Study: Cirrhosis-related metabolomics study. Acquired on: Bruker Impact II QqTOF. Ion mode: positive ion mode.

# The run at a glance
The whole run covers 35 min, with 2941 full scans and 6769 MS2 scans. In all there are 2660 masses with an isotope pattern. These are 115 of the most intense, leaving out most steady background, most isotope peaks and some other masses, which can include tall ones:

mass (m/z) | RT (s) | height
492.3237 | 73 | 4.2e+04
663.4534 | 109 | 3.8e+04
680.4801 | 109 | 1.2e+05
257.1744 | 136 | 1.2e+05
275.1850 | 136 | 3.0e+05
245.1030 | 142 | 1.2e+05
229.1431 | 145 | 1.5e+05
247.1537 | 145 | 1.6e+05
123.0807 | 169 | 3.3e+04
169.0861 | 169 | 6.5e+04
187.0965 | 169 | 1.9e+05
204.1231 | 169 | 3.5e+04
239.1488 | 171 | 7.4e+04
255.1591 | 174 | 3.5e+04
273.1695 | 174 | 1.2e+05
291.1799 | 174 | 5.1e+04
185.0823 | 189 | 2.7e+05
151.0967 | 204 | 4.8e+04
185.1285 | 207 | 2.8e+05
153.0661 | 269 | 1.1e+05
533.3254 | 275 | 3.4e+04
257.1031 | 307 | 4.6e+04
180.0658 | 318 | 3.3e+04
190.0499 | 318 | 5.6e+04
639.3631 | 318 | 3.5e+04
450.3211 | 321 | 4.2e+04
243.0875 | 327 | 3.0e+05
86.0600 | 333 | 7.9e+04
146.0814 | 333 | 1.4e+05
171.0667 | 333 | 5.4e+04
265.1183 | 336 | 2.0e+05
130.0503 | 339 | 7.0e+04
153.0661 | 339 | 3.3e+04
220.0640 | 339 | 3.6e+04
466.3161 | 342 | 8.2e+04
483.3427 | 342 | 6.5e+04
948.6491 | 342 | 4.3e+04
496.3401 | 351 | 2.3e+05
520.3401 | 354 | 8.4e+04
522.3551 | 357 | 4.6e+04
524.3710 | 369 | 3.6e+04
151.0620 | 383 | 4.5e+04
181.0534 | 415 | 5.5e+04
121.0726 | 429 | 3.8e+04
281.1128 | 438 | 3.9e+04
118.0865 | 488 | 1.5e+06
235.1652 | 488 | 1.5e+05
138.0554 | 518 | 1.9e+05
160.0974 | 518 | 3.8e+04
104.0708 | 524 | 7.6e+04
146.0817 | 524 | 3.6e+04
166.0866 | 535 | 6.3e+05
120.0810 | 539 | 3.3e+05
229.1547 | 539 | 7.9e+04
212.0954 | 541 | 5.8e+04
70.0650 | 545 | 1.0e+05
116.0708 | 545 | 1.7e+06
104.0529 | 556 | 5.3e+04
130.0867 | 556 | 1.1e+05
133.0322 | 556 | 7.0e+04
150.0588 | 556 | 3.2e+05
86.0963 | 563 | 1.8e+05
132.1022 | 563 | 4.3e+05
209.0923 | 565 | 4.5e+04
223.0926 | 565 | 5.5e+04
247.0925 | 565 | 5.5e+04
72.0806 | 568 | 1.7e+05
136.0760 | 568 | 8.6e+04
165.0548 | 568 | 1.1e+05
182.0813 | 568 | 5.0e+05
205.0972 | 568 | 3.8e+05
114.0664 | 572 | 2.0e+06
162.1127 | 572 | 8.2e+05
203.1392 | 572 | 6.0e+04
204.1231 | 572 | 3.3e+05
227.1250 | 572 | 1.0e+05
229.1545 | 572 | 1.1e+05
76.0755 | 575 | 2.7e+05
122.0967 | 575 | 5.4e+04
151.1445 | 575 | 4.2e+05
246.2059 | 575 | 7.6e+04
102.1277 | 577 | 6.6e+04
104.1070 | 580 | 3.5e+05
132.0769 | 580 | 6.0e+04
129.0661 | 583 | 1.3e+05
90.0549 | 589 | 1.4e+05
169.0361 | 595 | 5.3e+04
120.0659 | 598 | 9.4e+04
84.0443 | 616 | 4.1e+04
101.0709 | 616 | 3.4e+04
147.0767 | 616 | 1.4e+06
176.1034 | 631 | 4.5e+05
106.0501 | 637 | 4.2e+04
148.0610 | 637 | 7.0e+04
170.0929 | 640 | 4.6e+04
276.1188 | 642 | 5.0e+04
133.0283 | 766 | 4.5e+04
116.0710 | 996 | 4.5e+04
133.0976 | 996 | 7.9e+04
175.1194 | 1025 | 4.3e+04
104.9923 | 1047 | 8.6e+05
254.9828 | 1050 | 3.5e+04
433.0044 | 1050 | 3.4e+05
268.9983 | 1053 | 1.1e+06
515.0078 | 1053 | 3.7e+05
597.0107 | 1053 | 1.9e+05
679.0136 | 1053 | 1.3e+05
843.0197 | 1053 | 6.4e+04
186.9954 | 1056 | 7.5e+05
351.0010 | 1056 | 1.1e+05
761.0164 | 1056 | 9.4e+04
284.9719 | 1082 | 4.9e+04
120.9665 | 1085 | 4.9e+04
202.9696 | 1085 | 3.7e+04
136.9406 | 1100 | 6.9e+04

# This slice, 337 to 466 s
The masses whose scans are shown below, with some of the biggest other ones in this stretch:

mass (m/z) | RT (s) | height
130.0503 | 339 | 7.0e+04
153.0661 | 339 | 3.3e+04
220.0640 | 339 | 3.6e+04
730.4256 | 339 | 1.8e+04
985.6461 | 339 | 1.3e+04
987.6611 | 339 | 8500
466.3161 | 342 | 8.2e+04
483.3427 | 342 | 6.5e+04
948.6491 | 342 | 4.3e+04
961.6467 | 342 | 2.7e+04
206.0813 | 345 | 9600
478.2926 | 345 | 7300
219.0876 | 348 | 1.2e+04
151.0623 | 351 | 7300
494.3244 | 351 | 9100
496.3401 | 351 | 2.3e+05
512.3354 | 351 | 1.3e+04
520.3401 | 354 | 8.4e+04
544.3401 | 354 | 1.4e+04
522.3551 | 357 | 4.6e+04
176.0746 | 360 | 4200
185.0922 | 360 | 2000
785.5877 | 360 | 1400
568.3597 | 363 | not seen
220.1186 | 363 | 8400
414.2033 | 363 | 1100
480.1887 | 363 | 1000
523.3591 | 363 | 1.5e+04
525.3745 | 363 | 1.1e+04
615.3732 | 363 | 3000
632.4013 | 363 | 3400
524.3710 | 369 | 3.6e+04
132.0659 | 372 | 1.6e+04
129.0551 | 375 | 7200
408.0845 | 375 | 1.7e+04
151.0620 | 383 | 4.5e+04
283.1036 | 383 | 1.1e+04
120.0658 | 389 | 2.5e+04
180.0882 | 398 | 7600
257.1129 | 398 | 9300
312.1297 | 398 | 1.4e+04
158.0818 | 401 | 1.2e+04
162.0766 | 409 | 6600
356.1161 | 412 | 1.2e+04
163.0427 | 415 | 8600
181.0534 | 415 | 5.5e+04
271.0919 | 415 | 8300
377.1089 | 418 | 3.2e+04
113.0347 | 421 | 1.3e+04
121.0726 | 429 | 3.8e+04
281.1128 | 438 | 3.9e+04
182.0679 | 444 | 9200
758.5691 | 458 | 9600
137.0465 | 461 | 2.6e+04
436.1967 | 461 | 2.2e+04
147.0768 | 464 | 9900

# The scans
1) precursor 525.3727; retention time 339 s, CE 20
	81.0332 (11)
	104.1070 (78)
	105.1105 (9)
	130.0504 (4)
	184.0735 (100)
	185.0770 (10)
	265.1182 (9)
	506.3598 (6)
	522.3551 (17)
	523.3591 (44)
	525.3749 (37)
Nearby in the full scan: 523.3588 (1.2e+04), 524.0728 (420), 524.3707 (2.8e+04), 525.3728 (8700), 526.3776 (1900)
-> Ion formula C26H55NO7P+; adduct and structure open. Estimated probability 0.98. Likely class: Glycerophospholipids. What was isolated is the M+1 isotope of that ion.

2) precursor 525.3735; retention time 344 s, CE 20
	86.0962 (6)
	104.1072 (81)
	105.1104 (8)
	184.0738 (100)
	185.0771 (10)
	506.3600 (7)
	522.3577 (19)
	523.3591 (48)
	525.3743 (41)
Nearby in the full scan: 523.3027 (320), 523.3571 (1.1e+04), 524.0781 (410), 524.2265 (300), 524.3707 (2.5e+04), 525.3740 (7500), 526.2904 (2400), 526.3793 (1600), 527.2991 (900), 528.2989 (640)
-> Ion formula C26H55NO7P+; adduct and structure open. What was isolated is the M+1 isotope of that ion. Estimated probability 0.98.

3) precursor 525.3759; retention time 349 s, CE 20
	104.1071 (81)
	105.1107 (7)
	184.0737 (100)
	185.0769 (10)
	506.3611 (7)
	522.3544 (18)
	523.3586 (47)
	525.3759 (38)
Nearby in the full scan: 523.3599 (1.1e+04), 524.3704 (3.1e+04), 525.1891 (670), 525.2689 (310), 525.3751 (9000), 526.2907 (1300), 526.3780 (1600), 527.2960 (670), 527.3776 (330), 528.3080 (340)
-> Ion formula C26H55NO7P+; adduct and structure open. What was isolated is the M+1 isotope of that ion. Estimated probability 0.98.

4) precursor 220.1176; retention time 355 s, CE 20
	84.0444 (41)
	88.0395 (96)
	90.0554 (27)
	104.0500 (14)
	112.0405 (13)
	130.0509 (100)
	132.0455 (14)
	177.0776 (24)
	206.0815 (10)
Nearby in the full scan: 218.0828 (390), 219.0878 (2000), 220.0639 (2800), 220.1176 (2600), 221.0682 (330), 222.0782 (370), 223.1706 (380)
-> Ion formula probably C9H18NO5+. Estimated probability 0.85. Likely class: Carboxylic acids and derivatives. The spectrum may be mixed.
Assigned peaks: 177.0776 C7H13O5+ loss of C2H5N; 132.0455 C8H6NO+; 130.0509 C5H8NO3+ loss of C4H10O2; 112.0405 C5H6NO2+; 104.0500 C7H6N+; 90.0554 C3H8NO2+; 88.0395 C3H6NO2+; 84.0444 C4H6NO+

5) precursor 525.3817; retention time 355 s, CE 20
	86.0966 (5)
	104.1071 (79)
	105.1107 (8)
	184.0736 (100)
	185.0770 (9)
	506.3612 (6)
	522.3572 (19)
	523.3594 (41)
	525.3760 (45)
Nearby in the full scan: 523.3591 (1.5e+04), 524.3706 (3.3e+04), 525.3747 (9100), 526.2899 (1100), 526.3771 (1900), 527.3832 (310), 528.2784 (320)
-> Fragments with one fitting formula: 104.1071 C5H14NO+. Often a marker: 104.1071 (choline); isomers are possible. Ranked ion formulas (unconfirmed): C31H49N4O3+, score 0.10. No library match.

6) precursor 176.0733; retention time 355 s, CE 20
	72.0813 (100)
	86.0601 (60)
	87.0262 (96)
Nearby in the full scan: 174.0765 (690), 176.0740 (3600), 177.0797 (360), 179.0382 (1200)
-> Ion C7H14NO2S+, likely [M+H]+ of C7H13NO2S; structure open. A better scan would help confirm this. Estimated probability 0.92.
Assigned peaks: 87.0262 C4H7S+ loss of C3H7NO2; 86.0601 C4H8NO+ loss of C3H6OS; 72.0813 C4H10N+
Structure candidates for C7H13NO2S [M+H]+, most likely first: 2,5,5-trimethylthiazolidine-4-carboxylic acid, CC1NC(C(=O)O)C(C)(C)S1 (12%); 2-propyl-1,3-thiazolidine-4-carboxylic acid, CCCC1NC(C(=O)O)CS1 (6%); 5,6-dimethylthiomorpholine-3-carboxylic acid, CC1NC(C(=O)O)CSC1C (4%); something else (78%)

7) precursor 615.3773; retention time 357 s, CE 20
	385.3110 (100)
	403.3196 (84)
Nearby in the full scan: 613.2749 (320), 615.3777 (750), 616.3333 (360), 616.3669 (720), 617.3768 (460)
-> Ion C32H55O11+, likely [M+H]+ of C32H54O11; structure open. A better scan would help confirm this. Estimated probability 0.87.
Assigned peaks: 403.3196 C26H43O3+; 385.3110 C26H41O2+

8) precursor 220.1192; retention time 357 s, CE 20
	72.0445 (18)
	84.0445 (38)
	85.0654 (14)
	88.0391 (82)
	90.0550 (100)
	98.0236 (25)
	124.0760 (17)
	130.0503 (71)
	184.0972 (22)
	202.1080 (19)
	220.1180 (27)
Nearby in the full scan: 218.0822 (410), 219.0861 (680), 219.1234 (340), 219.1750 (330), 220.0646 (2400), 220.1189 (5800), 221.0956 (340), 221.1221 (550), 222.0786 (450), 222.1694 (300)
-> Tentatively pantothenic acid, CC(C)(CO)C(O)C(=O)NCCC(=O)O (C9H17NO5, [M+H]+). Estimated probability 0.54.
Assigned peaks: 220.1180 precursor; 202.1080 C9H16NO4+ loss of H2O; 184.0972 C9H14NO3+ loss of 2 H2O; 130.0503 C5H8NO3+ loss of C4H10O2; 124.0760 C7H10NO+; 98.0236 C4H4NO2+; 90.0550 C3H8NO2+; 88.0391 C3H6NO2+; 85.0654 C5H9O+; 84.0445 C4H6NO+; 72.0445 C3H6NO+
Structure candidates for C9H17NO5 [M+H]+, most likely first: pantothenic acid, CC(C)(CO)C(O)C(=O)NCCC(=O)O (54%); 3-[(2,4-dihydroxy-4-methylpentanoyl)amino]propanoic acid, CC(C)(O)CC(O)C(=O)NCCC(=O)O (6%); something else (40%)

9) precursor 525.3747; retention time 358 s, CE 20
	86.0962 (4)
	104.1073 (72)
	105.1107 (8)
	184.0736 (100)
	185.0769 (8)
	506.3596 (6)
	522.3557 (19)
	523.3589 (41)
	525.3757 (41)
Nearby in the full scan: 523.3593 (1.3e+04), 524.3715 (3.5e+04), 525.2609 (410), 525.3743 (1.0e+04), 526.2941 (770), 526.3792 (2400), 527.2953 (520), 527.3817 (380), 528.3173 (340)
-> Ion formula C26H55NO7P+; adduct and structure open. What was isolated is the M+1 isotope of that ion. Estimated probability 0.98.

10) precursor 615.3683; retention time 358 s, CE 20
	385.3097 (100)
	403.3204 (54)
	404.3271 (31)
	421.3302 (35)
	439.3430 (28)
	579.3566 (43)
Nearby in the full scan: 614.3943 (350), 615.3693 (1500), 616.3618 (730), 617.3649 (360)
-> Ion C32H55O11+, likely [M+H]+ of C32H54O11; structure open. Estimated probability 0.92.
Assigned peaks: 579.3566 C32H51O9+ loss of 2 H2O; 439.3430 C26H47O5+; 421.3302 C26H45O4+; 403.3204 C26H43O3+; 385.3097 C26H41O2+

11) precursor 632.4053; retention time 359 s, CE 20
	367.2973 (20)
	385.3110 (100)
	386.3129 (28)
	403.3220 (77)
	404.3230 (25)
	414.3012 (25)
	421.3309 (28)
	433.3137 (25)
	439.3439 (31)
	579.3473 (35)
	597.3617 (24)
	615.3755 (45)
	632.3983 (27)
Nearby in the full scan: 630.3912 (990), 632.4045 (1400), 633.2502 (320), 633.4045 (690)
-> Elutes with scan 7, and the two masses fit one molecule, C32H54O11, as [M+H]+ there and [M+NH4]+ here. So this ion is probably C32H58NO11+.
Assigned peaks: 632.3983 precursor; 615.3755 C32H55O11+ loss of NH3; 597.3617 C32H53O10+ loss of H2O + NH3; 579.3473 C32H51O9+ loss of 2 H2O + NH3; 439.3439 C26H47O5+; 433.3137 C23H45O7+; 421.3309 C26H45O4+; 403.3220 C26H43O3+

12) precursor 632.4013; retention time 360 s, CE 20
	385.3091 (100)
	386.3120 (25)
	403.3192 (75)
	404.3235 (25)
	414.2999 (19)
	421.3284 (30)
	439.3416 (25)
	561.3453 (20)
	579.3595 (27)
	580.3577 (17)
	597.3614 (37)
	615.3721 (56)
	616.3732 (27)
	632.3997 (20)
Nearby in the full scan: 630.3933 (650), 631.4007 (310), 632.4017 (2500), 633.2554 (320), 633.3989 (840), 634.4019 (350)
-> Appears at about the same time as scan 7, and together they fit one molecule, C32H54O11, as [M+H]+ there and [M+NH4]+ here. So this ion is probably C32H58NO11+.
Assigned peaks: 632.3997 precursor; 615.3721 C32H55O11+ loss of NH3; 597.3614 C32H53O10+ loss of H2O + NH3; 579.3595 C32H51O9+ loss of 2 H2O + NH3; 561.3453 C32H49O8+; 439.3416 C26H47O5+; 421.3284 C26H45O4+; 403.3192 C26H43O3+

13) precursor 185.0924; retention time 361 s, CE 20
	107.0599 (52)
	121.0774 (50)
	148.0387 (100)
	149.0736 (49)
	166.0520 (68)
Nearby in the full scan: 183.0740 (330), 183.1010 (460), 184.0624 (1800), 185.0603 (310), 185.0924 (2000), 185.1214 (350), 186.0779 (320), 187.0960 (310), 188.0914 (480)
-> Ion formula probably C8H13N2O3+. Much of the strong signal is not assigned to this ion.

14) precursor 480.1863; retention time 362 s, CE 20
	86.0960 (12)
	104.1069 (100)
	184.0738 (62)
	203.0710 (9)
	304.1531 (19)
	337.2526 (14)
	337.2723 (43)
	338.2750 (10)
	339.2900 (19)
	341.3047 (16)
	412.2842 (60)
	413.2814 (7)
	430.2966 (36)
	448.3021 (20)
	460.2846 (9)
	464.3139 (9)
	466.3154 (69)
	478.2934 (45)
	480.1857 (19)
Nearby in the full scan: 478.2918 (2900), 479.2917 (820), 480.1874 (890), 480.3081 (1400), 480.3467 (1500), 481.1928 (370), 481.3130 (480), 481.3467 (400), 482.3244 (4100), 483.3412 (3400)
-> Fragments with one fitting formula: 104.1069 C5H14NO+, 86.0960 C5H12N+. Often a marker: 104.1069 (choline); isomers are possible. No formula scored well. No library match. The spectrum may be mixed.

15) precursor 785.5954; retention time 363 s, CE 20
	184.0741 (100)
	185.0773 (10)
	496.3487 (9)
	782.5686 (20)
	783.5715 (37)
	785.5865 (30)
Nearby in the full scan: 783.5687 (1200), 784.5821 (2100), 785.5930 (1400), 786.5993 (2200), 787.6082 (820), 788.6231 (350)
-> Probably PC 36:3, C44H82NO8P, as [M+H]+. What was isolated is the M+1 isotope of that ion. Estimated probability 0.73.

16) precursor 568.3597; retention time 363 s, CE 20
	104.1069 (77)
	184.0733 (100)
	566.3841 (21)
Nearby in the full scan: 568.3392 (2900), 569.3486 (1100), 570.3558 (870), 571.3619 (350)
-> Ion formula probably C27H55NO9P+. Estimated probability 0.64. Likely class: Glycerophospholipids.
Assigned peaks: 184.0733 C5H15NO4P+; 104.1069 C5H14NO+

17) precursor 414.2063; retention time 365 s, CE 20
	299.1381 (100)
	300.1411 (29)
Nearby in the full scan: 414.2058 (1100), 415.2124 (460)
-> Ion formula probably C22H28N3O5+. Estimated probability 0.72.
Assigned peaks: 299.1381 C17H19N2O3+

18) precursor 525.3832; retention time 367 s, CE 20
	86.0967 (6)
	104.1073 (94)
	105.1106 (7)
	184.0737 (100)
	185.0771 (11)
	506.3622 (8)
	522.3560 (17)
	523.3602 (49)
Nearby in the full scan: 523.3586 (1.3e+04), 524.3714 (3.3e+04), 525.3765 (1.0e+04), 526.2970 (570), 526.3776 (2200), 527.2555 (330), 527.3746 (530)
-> Fragments with one fitting formula: 104.1073 C5H14NO+, 86.0967 C5H12N+. Often a marker: 104.1073 (choline); isomers are possible. No formula scored well. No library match.

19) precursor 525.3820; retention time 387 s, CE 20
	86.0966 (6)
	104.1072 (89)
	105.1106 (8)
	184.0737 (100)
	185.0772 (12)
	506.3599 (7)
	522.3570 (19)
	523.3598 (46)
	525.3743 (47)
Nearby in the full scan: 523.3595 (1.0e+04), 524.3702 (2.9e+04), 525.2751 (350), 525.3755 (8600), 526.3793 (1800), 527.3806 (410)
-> Fragments with one fitting formula: 104.1072 C5H14NO+, 86.0966 C5H12N+. Often a marker: 104.1072 (choline); isomers are possible. No formula scored well. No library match.

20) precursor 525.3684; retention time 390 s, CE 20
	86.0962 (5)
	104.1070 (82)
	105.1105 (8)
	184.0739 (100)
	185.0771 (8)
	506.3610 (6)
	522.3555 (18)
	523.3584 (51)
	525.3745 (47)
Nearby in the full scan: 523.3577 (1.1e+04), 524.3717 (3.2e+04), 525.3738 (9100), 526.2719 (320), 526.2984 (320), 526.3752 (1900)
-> Ion formula C26H55NO7P+; adduct and structure open. What was isolated is the M+1 isotope of that ion. Estimated probability 0.91.

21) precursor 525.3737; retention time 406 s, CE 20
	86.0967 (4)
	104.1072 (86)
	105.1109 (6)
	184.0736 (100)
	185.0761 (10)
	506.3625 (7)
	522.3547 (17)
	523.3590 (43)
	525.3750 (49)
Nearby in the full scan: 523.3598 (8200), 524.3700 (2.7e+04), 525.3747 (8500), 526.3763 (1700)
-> Ion formula C26H55NO7P+; adduct and structure open. What was isolated is the M+1 isotope of that ion. Estimated probability 0.98.

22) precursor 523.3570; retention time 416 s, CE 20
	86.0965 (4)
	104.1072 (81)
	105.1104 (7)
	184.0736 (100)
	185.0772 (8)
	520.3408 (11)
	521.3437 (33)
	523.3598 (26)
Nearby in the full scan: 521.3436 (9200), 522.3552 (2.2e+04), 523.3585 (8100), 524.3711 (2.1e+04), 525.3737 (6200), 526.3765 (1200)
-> Ion formula probably C26H53NO7P+. What was isolated is the M+1 isotope of that ion. Estimated probability 0.62.

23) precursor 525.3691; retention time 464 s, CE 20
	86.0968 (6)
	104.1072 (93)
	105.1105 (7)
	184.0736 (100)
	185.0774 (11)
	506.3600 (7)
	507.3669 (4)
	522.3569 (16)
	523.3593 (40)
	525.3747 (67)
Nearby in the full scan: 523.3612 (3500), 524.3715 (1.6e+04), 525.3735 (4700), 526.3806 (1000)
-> Ion formula C26H55NO7P+; adduct and structure open. What was isolated is the M+1 isotope of that ion. Estimated probability 0.93.

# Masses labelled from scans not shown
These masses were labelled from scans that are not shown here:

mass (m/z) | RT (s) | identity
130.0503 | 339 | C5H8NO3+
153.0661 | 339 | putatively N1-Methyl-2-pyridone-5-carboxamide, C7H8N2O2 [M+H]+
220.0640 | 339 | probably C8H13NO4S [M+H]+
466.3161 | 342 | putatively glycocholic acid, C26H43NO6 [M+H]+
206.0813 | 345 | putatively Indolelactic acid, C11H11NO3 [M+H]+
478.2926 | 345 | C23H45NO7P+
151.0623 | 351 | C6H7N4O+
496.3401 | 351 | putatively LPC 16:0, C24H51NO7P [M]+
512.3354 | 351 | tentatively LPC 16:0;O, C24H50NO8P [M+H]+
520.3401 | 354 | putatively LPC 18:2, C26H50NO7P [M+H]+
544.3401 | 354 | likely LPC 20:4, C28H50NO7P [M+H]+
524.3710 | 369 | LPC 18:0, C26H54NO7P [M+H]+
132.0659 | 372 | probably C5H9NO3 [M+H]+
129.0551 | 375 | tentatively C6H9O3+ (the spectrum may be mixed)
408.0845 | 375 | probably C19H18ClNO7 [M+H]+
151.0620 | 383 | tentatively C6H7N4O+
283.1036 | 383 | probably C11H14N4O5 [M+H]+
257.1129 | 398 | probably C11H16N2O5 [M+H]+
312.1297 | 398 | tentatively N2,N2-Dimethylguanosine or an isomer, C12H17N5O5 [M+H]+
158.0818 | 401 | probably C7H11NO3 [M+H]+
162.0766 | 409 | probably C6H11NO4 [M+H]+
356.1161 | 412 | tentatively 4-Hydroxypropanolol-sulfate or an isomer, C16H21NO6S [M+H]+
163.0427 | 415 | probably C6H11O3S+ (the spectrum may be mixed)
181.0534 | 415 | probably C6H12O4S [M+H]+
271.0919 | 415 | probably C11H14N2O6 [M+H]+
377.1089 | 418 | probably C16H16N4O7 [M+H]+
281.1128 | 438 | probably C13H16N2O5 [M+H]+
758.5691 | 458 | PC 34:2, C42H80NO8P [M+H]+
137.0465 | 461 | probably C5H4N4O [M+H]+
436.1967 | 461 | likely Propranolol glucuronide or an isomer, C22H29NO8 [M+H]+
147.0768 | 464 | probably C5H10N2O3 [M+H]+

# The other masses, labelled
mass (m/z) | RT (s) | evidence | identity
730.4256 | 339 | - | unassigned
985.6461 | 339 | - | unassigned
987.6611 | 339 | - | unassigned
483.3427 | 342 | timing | probably [M+NH4]+ of the molecule that gives 466.3161 (putatively glycocholic acid)
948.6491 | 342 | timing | probably [2M+NH4]+ of the molecule that gives 466.3161 (putatively glycocholic acid)
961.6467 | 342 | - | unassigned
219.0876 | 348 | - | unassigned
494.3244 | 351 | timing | probably [M+H-H2O]+ of the molecule that gives 512.3354 (tentatively LPC 16:0;O)
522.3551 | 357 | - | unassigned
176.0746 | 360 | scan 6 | probably C7H13NO2S [M+H]+
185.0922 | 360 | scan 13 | tentatively C8H13N2O3+ (the spectrum may be mixed)
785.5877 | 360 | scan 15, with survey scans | probably an isotope peak of 784.5824
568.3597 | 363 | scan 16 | tentatively C27H55NO9P+ (not in the survey scan, so doubtful)
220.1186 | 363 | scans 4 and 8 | tentatively pantothenic acid, C9H17NO5 [M+H]+
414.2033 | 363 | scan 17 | tentatively C22H28N3O5+
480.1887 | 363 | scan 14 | unassigned
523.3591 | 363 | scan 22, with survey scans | probably an isotope peak of 522.3551
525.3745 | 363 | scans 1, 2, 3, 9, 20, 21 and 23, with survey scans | probably an isotope peak of 524.3710
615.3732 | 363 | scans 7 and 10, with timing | probably [M+H]+ of the molecule that gives 632.4013 (C32H54O11)
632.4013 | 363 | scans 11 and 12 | probably C32H54O11 [M+NH4]+
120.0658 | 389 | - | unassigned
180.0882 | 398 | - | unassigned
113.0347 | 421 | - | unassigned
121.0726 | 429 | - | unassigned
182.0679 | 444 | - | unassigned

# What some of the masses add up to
- At 342 s, 3 masses probably come from one molecule, putatively glycocholic acid (C26H43NO6): 466.3161 [M+H]+, 483.3427 [M+NH4]+ and 948.6491 [2M+NH4]+.
- At 351 s, 2 masses probably come from one molecule, tentatively LPC 16:0;O (C24H50NO8P): 512.3354 [M+H]+ and 494.3244 [M+H-H2O]+.
- At 363 s, 2 masses probably come from one molecule, C32H54O11: 632.4013 [M+NH4]+ and 615.3732 [M+H]+.